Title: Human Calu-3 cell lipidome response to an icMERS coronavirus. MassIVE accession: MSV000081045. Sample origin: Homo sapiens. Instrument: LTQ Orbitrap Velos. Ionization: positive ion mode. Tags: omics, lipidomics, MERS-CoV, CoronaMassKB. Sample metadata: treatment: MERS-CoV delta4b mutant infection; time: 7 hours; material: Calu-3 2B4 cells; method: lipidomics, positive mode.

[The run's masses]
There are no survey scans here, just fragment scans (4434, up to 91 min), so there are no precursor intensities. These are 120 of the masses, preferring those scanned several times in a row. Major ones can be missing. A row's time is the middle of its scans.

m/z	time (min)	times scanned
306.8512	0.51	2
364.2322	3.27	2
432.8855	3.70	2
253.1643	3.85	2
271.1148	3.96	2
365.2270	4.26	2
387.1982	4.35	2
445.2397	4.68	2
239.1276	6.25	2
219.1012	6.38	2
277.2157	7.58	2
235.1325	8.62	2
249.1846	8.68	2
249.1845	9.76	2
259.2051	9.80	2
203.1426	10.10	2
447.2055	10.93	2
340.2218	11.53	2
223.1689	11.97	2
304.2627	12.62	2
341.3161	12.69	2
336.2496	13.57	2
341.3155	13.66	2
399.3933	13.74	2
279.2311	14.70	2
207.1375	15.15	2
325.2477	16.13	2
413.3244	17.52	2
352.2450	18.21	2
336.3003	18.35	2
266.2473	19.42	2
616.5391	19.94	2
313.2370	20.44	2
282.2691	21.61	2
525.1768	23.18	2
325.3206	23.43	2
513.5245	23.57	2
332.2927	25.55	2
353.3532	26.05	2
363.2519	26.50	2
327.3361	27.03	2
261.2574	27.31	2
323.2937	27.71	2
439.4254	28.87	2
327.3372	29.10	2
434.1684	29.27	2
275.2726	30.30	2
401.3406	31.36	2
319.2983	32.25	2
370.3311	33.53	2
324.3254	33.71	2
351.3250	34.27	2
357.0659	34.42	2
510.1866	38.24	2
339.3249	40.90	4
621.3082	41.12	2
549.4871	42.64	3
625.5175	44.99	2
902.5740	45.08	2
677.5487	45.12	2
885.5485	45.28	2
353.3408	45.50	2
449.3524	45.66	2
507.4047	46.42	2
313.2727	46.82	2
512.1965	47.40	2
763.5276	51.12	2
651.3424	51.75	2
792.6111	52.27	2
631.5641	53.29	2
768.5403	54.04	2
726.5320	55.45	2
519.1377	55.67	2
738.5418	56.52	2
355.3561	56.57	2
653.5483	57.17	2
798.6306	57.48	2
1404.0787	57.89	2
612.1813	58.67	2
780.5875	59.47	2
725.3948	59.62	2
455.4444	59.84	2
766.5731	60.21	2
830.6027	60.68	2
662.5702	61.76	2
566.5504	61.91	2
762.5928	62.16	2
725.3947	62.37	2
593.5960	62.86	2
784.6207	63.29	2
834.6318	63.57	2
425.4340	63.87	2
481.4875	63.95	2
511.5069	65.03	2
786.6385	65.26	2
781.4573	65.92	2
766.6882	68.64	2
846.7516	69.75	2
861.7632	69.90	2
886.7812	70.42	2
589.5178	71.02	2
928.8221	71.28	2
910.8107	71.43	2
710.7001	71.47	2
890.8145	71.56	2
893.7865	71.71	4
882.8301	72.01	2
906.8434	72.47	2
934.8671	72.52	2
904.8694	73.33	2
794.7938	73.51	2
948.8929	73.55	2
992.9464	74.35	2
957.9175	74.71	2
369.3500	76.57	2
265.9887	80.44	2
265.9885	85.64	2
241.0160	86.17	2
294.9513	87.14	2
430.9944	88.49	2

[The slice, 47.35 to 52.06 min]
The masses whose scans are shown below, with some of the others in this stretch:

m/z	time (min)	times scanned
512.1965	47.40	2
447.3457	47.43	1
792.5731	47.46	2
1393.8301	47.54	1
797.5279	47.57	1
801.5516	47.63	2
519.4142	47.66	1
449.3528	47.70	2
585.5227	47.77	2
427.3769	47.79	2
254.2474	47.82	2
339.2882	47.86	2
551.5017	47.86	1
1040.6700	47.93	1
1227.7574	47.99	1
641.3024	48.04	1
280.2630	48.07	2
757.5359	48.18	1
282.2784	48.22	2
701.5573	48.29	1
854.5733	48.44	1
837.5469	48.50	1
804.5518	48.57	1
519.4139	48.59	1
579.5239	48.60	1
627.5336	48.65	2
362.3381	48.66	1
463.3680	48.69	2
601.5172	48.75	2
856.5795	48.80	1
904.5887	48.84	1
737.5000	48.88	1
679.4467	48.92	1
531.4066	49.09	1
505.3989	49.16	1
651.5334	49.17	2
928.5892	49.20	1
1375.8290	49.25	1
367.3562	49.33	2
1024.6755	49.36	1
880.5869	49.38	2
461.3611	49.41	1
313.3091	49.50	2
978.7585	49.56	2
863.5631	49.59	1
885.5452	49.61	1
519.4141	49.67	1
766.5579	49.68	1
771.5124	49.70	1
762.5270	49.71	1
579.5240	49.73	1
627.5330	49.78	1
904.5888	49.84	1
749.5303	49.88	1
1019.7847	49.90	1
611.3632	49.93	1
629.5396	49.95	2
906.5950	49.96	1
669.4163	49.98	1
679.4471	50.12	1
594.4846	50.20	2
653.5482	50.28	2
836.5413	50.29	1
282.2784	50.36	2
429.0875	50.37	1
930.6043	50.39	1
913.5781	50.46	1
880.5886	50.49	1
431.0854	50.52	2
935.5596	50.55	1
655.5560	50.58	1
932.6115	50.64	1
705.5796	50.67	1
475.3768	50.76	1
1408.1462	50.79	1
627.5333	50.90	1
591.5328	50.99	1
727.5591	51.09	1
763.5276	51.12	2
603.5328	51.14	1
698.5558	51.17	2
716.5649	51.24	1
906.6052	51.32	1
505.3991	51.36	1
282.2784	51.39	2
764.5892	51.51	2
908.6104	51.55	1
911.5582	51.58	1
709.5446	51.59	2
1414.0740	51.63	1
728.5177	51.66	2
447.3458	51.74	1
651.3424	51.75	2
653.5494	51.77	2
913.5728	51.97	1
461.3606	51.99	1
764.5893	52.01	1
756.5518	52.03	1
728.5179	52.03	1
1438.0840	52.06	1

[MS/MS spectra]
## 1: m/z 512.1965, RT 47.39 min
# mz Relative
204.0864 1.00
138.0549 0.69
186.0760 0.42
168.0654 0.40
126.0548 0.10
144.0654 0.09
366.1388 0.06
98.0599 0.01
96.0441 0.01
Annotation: Tentatively globo-H, CC(=O)NC1C(O)OC(CO)C(O)C1OC1OC(CO)C(O)C(O)C1OC1OC(C)C(O)C(O)C1O or a related isomer (C20H35NO15, [M+H-H2O]+). Estimated probability 0.52.
Chance of each structure for C20H35NO15 [M+H-H2O]+:
- globo-H, CC(=O)NC1C(O)OC(CO)C(O)C1OC1OC(CO)C(O)C(O)C1OC1OC(C)C(O)C(O)C1O 31%
- Glycan Le-X Trisaccharide, CC(=O)NC1C(O)OC(CO)C(OC2OC(CO)C(O)C(O)C2O)C1OC1OC(C)C(O)C(O)C1O 8%
- Glycan Le-A Trisaccharide, CC(=O)NC1C(O)OC(CO)C(OC2OC(C)C(O)C(O)C2O)C1OC1OC(CO)C(O)C(O)C1O 6%
- not listed 55%
Peak assignments:
- m/z 366.1388 C14H24NO10+
- m/z 204.0864 C8H14NO5+
- m/z 186.0760 C8H12NO4+
- m/z 168.0654 C8H10NO3+
- m/z 144.0654 C6H10NO3+
- m/z 138.0549 C7H8NO2+
- m/z 126.0548 C6H8NO2+

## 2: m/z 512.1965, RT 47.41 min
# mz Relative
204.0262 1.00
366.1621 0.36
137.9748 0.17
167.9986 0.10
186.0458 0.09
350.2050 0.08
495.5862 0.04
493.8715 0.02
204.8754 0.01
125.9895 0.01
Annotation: Tentatively globo-H, CC(=O)NC1C(O)OC(CO)C(O)C1OC1OC(CO)C(O)C(O)C1OC1OC(C)C(O)C(O)C1O or a related isomer (C20H35NO15, [M+H-H2O]+). This scan alone may not settle the call. Estimated probability 0.52.
Chance of each structure for C20H35NO15 [M+H-H2O]+:
- globo-H, CC(=O)NC1C(O)OC(CO)C(O)C1OC1OC(CO)C(O)C(O)C1OC1OC(C)C(O)C(O)C1O 28%
- Glycan Le-X Trisaccharide, CC(=O)NC1C(O)OC(CO)C(OC2OC(CO)C(O)C(O)C2O)C1OC1OC(C)C(O)C(O)C1O 7%
- Glycan Le-A Trisaccharide, CC(=O)NC1C(O)OC(CO)C(OC2OC(C)C(O)C(O)C2O)C1OC1OC(CO)C(O)C(O)C1O 5%
- not listed 60%
Peak assignments:
- m/z 204.0262 C7H8O7+•

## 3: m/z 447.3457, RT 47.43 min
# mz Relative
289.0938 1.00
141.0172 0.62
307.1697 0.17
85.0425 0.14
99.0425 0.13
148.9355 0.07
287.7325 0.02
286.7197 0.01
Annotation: Ion formula probably C28H47O4+. This scan alone may not settle the call. Much of the strong signal is not assigned to this ion.

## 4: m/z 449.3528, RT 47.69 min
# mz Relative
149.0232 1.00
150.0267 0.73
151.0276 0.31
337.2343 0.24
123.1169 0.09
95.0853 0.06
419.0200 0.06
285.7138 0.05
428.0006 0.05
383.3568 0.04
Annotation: Low-mass fragments fit 123.1169 C9H15+, 95.0853 C7H11+.

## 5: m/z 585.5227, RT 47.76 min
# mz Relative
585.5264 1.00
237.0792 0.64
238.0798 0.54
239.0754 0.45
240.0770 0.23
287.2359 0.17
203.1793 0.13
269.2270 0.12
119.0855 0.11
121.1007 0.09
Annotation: Ion formula probably C39H69O3+. This scan alone may not settle the call.

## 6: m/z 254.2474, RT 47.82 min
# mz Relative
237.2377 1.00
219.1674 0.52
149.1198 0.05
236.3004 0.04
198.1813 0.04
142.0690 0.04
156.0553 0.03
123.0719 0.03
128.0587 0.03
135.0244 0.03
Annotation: The ion is C16H32NO+. This scan alone may not settle the call. Much of the strong signal is not assigned to this ion.

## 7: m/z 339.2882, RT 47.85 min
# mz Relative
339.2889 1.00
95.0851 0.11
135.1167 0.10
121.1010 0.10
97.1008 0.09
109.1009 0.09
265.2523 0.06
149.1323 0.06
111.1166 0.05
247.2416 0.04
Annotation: Ion C21H39O3+, likely [M+H-H2O]+ of C21H40O4; structure open. Estimated probability 0.84.
Peak assignments:
- m/z 339.2889 precursor
- m/z 265.2523 C18H33O+
- m/z 247.2416 C18H31+
- m/z 149.1323 C11H17+
- m/z 135.1167 C10H15+
- m/z 121.1010 C9H13+
- m/z 111.1166 C8H15+
- m/z 109.1009 C8H13+
- m/z 97.1008 C7H13+
- m/z 95.0851 C7H11+

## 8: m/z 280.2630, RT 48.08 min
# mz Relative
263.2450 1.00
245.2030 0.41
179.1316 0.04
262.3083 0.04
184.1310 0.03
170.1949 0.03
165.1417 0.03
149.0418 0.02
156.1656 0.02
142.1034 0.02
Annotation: The ion is C18H34NO+. This scan alone may not settle the call. Much of the strong signal is not assigned to this ion.

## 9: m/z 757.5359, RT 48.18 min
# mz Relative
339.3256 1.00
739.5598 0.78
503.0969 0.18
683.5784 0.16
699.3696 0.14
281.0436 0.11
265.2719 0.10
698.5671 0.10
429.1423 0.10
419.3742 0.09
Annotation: Ion formula probably C42H78O9P+. This scan alone may not settle the call.

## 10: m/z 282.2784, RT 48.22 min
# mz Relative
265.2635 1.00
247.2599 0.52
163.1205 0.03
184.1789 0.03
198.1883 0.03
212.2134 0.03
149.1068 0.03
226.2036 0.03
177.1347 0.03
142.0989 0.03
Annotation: Ion formula probably C18H36NO+. Much of the strong signal is not assigned to this ion.

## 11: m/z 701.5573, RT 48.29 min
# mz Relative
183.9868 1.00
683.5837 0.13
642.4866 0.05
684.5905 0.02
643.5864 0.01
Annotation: Ion formula probably C39H78N2O6P+.

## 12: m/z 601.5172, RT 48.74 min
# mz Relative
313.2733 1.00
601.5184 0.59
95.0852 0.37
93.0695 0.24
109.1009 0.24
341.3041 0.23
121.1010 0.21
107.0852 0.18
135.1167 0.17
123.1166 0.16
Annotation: Ion formula probably C39H69O4+.
Peak assignments:
- m/z 601.5184 precursor
- m/z 341.3041 C21H41O3+
- m/z 313.2733 C19H37O3+
- m/z 135.1167 C10H15+
- m/z 123.1166 C9H15+
- m/z 121.1010 C9H13+
- m/z 109.1009 C8H13+
- m/z 107.0852 C8H11+
- m/z 95.0852 C7H11+
- m/z 93.0695 C7H9+

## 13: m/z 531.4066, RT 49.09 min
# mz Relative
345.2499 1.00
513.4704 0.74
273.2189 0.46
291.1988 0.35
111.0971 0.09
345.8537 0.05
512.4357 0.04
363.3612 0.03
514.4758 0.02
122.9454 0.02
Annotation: Ion formula probably C30H59O5S+. This scan alone may not settle the call. Much of the strong signal is not assigned to this ion.

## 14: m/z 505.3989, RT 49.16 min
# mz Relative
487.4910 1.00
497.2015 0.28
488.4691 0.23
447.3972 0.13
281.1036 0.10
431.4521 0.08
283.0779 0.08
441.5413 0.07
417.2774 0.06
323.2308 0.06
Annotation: Likely siloxane background ion. This scan alone may not settle the call. Estimated probability 0.93.

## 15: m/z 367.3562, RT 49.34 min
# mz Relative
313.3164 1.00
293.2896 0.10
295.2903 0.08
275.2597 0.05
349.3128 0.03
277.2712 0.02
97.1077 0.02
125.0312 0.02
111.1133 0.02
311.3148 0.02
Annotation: Ion formula probably C24H47O2+. This scan alone may not settle the call. Much of the strong signal is not assigned to this ion.

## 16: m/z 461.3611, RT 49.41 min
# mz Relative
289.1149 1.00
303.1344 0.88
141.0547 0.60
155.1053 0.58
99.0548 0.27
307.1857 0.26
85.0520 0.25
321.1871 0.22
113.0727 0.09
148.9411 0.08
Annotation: Low-mass fragments fit 141.0547 C7H9O3+, 99.0548 C4H7N2O+.

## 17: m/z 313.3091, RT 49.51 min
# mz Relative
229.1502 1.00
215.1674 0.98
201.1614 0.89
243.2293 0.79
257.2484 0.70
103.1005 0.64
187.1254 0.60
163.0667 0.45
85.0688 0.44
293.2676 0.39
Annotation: Ion formula probably C20H41O2+. Much of the strong signal is not assigned to this ion.

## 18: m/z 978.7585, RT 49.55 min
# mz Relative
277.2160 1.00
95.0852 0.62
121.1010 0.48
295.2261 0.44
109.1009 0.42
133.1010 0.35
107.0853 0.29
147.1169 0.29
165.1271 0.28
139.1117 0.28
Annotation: Ion C57H104NO11+, likely [M+NH4]+ of C57H100O11; structure open. Estimated probability 0.76.
Peak assignments:
- m/z 295.2261 C18H31O3+
- m/z 277.2160 C18H29O2+
- m/z 165.1271 C11H17O+
- m/z 147.1169 C11H15+
- m/z 139.1117 C9H15O+
- m/z 133.1010 C10H13+
- m/z 121.1010 C9H13+
- m/z 109.1009 C8H13+
- m/z 107.0853 C8H11+
- m/z 95.0852 C7H11+

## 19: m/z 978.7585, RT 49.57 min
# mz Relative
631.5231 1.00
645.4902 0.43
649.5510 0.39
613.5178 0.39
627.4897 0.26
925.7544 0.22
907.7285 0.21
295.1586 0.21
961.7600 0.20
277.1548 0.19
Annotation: Ion formula probably C57H104NO11+. This scan alone may not settle the call.

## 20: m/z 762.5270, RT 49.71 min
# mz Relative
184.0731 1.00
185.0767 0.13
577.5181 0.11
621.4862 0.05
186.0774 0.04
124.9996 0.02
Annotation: Ion C40H77NO10P+, likely [M+H]+ of C40H76NO10P; structure open. Estimated probability 0.96. Class: Glycerophospholipids.
Peak assignments:
- m/z 621.4862 C34H70O7P+
- m/z 577.5181 C37H69O4+
- m/z 184.0731 C5H15NO4P+

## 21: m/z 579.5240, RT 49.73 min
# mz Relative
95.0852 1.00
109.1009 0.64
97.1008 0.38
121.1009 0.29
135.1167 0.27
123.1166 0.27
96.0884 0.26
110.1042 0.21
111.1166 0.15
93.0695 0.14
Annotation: Low-mass fragments fit 135.1167 C10H15+, 123.1166 C9H15+, 121.1009 C9H13+, 111.1166 C8H15+, 109.1009 C8H13+, 97.1008 C7H13+, 95.0852 C7H11+, 93.0695 C7H9+. Candidate ion formulas, none certain: C39H67N2O+ 0.15.

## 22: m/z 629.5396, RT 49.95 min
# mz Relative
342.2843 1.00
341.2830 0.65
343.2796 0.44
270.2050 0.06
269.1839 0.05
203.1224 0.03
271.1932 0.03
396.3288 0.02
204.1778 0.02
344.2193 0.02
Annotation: Ion formula probably C41H71O4+. What was isolated is the M+2 isotope of that ion.

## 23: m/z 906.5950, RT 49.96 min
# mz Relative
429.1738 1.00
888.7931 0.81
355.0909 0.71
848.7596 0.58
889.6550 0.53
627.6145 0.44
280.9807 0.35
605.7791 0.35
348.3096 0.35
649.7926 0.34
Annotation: Ion formula probably C47H87NO13P+. What was isolated is the M+2 isotope of that ion. Estimated probability 0.63.

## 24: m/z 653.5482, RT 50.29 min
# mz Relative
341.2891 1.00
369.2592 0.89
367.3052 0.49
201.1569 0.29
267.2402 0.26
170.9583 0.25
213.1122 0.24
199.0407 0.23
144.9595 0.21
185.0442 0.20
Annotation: The ion is C43H73O4+. This scan alone may not settle the call.

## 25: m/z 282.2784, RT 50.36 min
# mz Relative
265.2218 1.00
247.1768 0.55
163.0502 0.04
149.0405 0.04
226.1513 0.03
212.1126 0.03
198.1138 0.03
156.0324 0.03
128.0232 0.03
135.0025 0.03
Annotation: Ion formula probably C18H36NO+. Much of the strong signal is not assigned to this ion.

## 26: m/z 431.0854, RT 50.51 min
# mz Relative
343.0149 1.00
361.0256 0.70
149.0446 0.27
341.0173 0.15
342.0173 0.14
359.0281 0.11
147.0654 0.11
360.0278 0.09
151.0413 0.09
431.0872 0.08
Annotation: Likely metal adduct ion. Estimated probability 0.54.

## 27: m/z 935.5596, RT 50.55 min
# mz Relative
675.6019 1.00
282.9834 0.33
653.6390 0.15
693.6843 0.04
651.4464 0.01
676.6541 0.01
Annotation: A weak lead: PI 40:5, C49H85O13P, [M+Na]+. This scan alone may not settle the call. Estimated probability 0.67.
Peak assignments:
- m/z 675.6019 C45H80NaO2+

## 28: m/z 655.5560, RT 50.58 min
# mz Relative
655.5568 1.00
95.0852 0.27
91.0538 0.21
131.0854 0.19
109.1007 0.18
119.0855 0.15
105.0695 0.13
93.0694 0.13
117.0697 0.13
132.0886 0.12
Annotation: Low-mass fragments fit 131.0854 C10H11+, 119.0855 C9H11+, 117.0697 C9H9+, 109.1007 C8H13+, 105.0695 C8H9+, 95.0852 C7H11+, 93.0694 C7H9+, 91.0538 C7H7+.

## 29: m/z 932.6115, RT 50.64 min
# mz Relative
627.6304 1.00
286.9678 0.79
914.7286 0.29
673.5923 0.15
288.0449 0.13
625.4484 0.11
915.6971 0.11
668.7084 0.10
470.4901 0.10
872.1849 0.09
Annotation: Ion formula probably C49H89NO13P+. What was isolated is the M+2 isotope of that ion. Estimated probability 0.66.

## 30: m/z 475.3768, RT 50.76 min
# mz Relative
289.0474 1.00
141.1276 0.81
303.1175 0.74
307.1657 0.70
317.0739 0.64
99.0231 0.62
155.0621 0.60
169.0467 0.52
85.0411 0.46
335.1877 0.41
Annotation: Ion formula probably C30H51O4+. Much of the strong signal is not assigned to this ion.

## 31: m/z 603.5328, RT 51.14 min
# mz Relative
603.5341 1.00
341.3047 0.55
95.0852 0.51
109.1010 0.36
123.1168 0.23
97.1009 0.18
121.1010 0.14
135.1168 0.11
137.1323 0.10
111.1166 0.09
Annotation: Ion C39H71O4+, likely [M+H-H2O]+ of C39H72O5; structure open. Estimated probability 0.90. Class: Glycerolipids.
Peak assignments:
- m/z 603.5341 precursor
- m/z 341.3047 C21H41O3+
- m/z 137.1323 C10H17+
- m/z 135.1168 C10H15+
- m/z 123.1168 C9H15+
- m/z 121.1010 C9H13+
- m/z 111.1166 C8H15+
- m/z 109.1010 C8H13+
- m/z 97.1009 C7H13+
- m/z 95.0852 C7H11+

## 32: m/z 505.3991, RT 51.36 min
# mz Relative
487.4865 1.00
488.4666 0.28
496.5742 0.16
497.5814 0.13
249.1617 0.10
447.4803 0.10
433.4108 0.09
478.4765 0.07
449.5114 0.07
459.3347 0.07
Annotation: Ion formula probably C30H53N2O4+. This scan alone may not settle the call.

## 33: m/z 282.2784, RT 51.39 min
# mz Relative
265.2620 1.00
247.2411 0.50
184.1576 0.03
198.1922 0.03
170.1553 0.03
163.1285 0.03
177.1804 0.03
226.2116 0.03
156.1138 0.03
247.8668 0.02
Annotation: Ion formula probably C18H36NO+. Much of the strong signal is not assigned to this ion.

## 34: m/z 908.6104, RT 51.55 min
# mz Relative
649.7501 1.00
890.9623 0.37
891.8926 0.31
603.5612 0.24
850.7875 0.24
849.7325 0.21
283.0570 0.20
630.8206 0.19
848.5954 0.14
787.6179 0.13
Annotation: Ion formula probably C47H89NO13P+. What was isolated is the M+2 isotope of that ion.

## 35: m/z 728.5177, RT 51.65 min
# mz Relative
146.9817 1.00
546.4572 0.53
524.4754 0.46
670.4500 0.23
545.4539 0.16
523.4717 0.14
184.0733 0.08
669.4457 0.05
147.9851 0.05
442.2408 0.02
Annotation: Ion C38H76NNaO8P+, likely [M+Na]+ of C38H76NO8P; structure open. Estimated probability 0.86. Class: Glycerophospholipids.
Peak assignments:
- m/z 669.4457 C35H67NaO8P+
- m/z 523.4717 C33H63O4+
- m/z 146.9817 C2H5NaO4P+

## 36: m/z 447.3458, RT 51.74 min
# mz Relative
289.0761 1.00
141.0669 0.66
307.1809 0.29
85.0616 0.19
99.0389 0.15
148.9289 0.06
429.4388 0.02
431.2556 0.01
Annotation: Ion formula probably C28H47O4+. Much of the strong signal is not assigned to this ion.

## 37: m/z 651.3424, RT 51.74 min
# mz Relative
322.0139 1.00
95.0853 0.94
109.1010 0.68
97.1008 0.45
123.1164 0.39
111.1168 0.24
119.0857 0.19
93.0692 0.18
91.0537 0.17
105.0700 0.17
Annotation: Low-mass fragments fit 123.1164 C9H15+, 119.0857 C9H11+, 111.1168 C8H15+, 109.1010 C8H13+, 105.0700 C8H9+, 97.1008 C7H13+, 95.0853 C7H11+, 93.0692 C7H9+, 91.0537 C7H7+.

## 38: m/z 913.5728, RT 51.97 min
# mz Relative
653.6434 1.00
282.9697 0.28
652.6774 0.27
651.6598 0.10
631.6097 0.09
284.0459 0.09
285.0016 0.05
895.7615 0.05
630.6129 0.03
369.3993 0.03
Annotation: Ion formula probably C47H87NaO13P+. This scan alone may not settle the call. Estimated probability 0.70.
Peak assignments:
- m/z 653.6434 C42H85O4+

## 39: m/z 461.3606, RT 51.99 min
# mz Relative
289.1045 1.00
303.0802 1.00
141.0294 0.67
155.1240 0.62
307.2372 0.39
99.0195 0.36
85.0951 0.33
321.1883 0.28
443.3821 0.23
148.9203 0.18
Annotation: Ion formula probably C29H49O4+. This scan alone may not settle the call. Much of the strong signal is not assigned to this ion.

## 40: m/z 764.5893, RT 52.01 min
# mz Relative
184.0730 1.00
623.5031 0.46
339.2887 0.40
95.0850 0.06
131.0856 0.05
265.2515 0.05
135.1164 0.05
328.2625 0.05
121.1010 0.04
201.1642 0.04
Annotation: Low-mass fragments fit 131.0856 C10H11+, 95.0850 C7H11+.

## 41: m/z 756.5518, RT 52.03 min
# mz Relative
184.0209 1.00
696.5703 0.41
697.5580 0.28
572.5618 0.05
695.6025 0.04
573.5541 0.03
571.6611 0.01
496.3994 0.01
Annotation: Ion formula probably C42H79NO8P+.

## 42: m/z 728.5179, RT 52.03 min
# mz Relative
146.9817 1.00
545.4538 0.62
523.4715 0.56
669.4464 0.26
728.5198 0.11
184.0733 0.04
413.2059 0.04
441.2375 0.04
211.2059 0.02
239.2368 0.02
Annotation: Ion C38H76NNaO8P+, likely [M+Na]+ of C38H76NO8P; structure open. Estimated probability 0.90. Class: Glycerophospholipids.
Peak assignments:
- m/z 728.5198 precursor
- m/z 669.4464 C35H67NaO8P+
- m/z 523.4715 C33H63O4+
- m/z 146.9817 C2H5NaO4P+

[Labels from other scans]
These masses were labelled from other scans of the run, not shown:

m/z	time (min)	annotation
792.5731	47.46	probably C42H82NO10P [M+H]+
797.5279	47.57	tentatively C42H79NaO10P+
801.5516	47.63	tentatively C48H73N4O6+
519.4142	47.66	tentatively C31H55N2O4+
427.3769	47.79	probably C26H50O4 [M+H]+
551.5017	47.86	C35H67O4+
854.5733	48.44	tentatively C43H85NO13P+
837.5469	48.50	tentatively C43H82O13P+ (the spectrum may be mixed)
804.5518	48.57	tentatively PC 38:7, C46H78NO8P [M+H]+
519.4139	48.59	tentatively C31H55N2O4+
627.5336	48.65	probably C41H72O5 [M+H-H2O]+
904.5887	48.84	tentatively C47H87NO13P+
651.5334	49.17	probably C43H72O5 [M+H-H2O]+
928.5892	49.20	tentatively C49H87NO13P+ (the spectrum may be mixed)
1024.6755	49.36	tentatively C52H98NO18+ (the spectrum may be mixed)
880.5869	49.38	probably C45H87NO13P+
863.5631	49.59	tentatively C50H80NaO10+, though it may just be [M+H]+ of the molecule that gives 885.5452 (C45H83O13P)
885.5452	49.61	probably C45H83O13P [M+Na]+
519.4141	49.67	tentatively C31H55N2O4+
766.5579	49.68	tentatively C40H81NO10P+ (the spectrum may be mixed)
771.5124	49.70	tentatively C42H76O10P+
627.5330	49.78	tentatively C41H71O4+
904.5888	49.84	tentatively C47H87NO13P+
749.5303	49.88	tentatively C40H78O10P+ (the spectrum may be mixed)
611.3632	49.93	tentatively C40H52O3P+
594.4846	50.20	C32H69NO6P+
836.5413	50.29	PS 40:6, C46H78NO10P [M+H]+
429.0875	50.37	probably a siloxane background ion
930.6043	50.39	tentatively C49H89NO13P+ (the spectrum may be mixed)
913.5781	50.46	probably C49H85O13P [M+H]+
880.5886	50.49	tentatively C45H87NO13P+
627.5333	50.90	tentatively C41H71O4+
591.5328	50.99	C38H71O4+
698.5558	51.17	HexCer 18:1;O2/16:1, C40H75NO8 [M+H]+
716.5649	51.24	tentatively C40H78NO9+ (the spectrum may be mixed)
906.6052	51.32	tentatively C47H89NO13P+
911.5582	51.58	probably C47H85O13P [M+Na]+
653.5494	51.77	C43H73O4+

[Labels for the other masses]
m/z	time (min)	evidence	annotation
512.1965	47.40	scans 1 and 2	tentatively globo-H or an isomer, C20H35NO15 [M+H-H2O]+
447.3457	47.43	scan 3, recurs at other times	tentatively C28H47O4+ (the spectrum may be mixed) (perhaps background, or a peak's tail)
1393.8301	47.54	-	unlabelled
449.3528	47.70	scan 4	unlabelled
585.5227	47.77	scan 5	tentatively C39H69O3+
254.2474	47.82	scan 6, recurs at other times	probably C16H32NO+ (the spectrum may be mixed) (perhaps background, or a peak's tail)
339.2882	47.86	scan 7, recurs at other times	probably C21H40O4 [M+H-H2O]+ (perhaps background, or a peak's tail)
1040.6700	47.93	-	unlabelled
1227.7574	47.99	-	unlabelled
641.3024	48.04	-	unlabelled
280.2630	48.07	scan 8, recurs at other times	probably C18H34NO+ (the spectrum may be mixed) (perhaps background, or a peak's tail)
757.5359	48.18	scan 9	tentatively C42H78O9P+
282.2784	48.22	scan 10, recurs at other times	tentatively C18H36NO+ (the spectrum may be mixed) (perhaps background, or a peak's tail)
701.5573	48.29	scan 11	tentatively C39H78N2O6P+
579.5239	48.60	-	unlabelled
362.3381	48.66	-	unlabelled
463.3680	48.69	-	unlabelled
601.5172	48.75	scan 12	tentatively C39H69O4+
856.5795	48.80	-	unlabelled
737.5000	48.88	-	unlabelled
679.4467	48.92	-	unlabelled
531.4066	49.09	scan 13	tentatively C30H59O5S+ (the spectrum may be mixed)
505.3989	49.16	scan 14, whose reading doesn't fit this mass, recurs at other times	unlabelled (perhaps background, or a peak's tail)
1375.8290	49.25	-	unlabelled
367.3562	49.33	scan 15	tentatively C24H47O2+ (the spectrum may be mixed)
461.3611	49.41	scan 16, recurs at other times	unlabelled (perhaps background, or a peak's tail)
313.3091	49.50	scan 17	tentatively C20H41O2+ (the spectrum may be mixed)
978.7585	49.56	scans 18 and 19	probably C57H100O11 [M+NH4]+
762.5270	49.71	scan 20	probably C40H76NO10P [M+H]+
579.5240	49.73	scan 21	unlabelled
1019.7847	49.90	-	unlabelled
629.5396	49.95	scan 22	perhaps an isotope peak of C41H71O4+
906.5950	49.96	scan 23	perhaps an isotope peak of C47H87NO13P+
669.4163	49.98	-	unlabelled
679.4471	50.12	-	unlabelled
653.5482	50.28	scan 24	probably C43H73O4+
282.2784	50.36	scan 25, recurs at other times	tentatively C18H36NO+ (the spectrum may be mixed) (perhaps background, or a peak's tail)
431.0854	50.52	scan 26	probably a metal adduct ion
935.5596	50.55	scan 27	tentatively PI 40:5, C49H85O13P [M+Na]+
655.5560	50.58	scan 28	unlabelled
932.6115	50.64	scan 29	perhaps an isotope peak of C49H89NO13P+
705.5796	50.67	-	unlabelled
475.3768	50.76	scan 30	tentatively C30H51O4+ (the spectrum may be mixed)
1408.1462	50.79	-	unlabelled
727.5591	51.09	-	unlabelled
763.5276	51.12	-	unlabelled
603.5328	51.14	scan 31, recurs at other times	probably C39H72O5 [M+H-H2O]+ (perhaps background, or a peak's tail)
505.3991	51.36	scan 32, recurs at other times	tentatively C30H53N2O4+ (perhaps background, or a peak's tail)
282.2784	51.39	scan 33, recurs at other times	tentatively C18H36NO+ (the spectrum may be mixed) (perhaps background, or a peak's tail)
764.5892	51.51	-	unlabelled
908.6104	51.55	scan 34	perhaps an isotope peak of C47H89NO13P+
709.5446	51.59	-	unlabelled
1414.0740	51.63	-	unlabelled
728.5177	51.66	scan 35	probably C38H76NO8P [M+Na]+
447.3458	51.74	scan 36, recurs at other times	tentatively C28H47O4+ (the spectrum may be mixed) (perhaps background, or a peak's tail)
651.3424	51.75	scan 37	unlabelled
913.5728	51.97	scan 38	tentatively C47H87NaO13P+
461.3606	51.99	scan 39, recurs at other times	tentatively C29H49O4+ (the spectrum may be mixed) (perhaps background, or a peak's tail)
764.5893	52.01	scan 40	unlabelled
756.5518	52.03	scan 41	tentatively C42H79NO8P+
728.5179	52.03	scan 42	probably C38H76NO8P [M+Na]+
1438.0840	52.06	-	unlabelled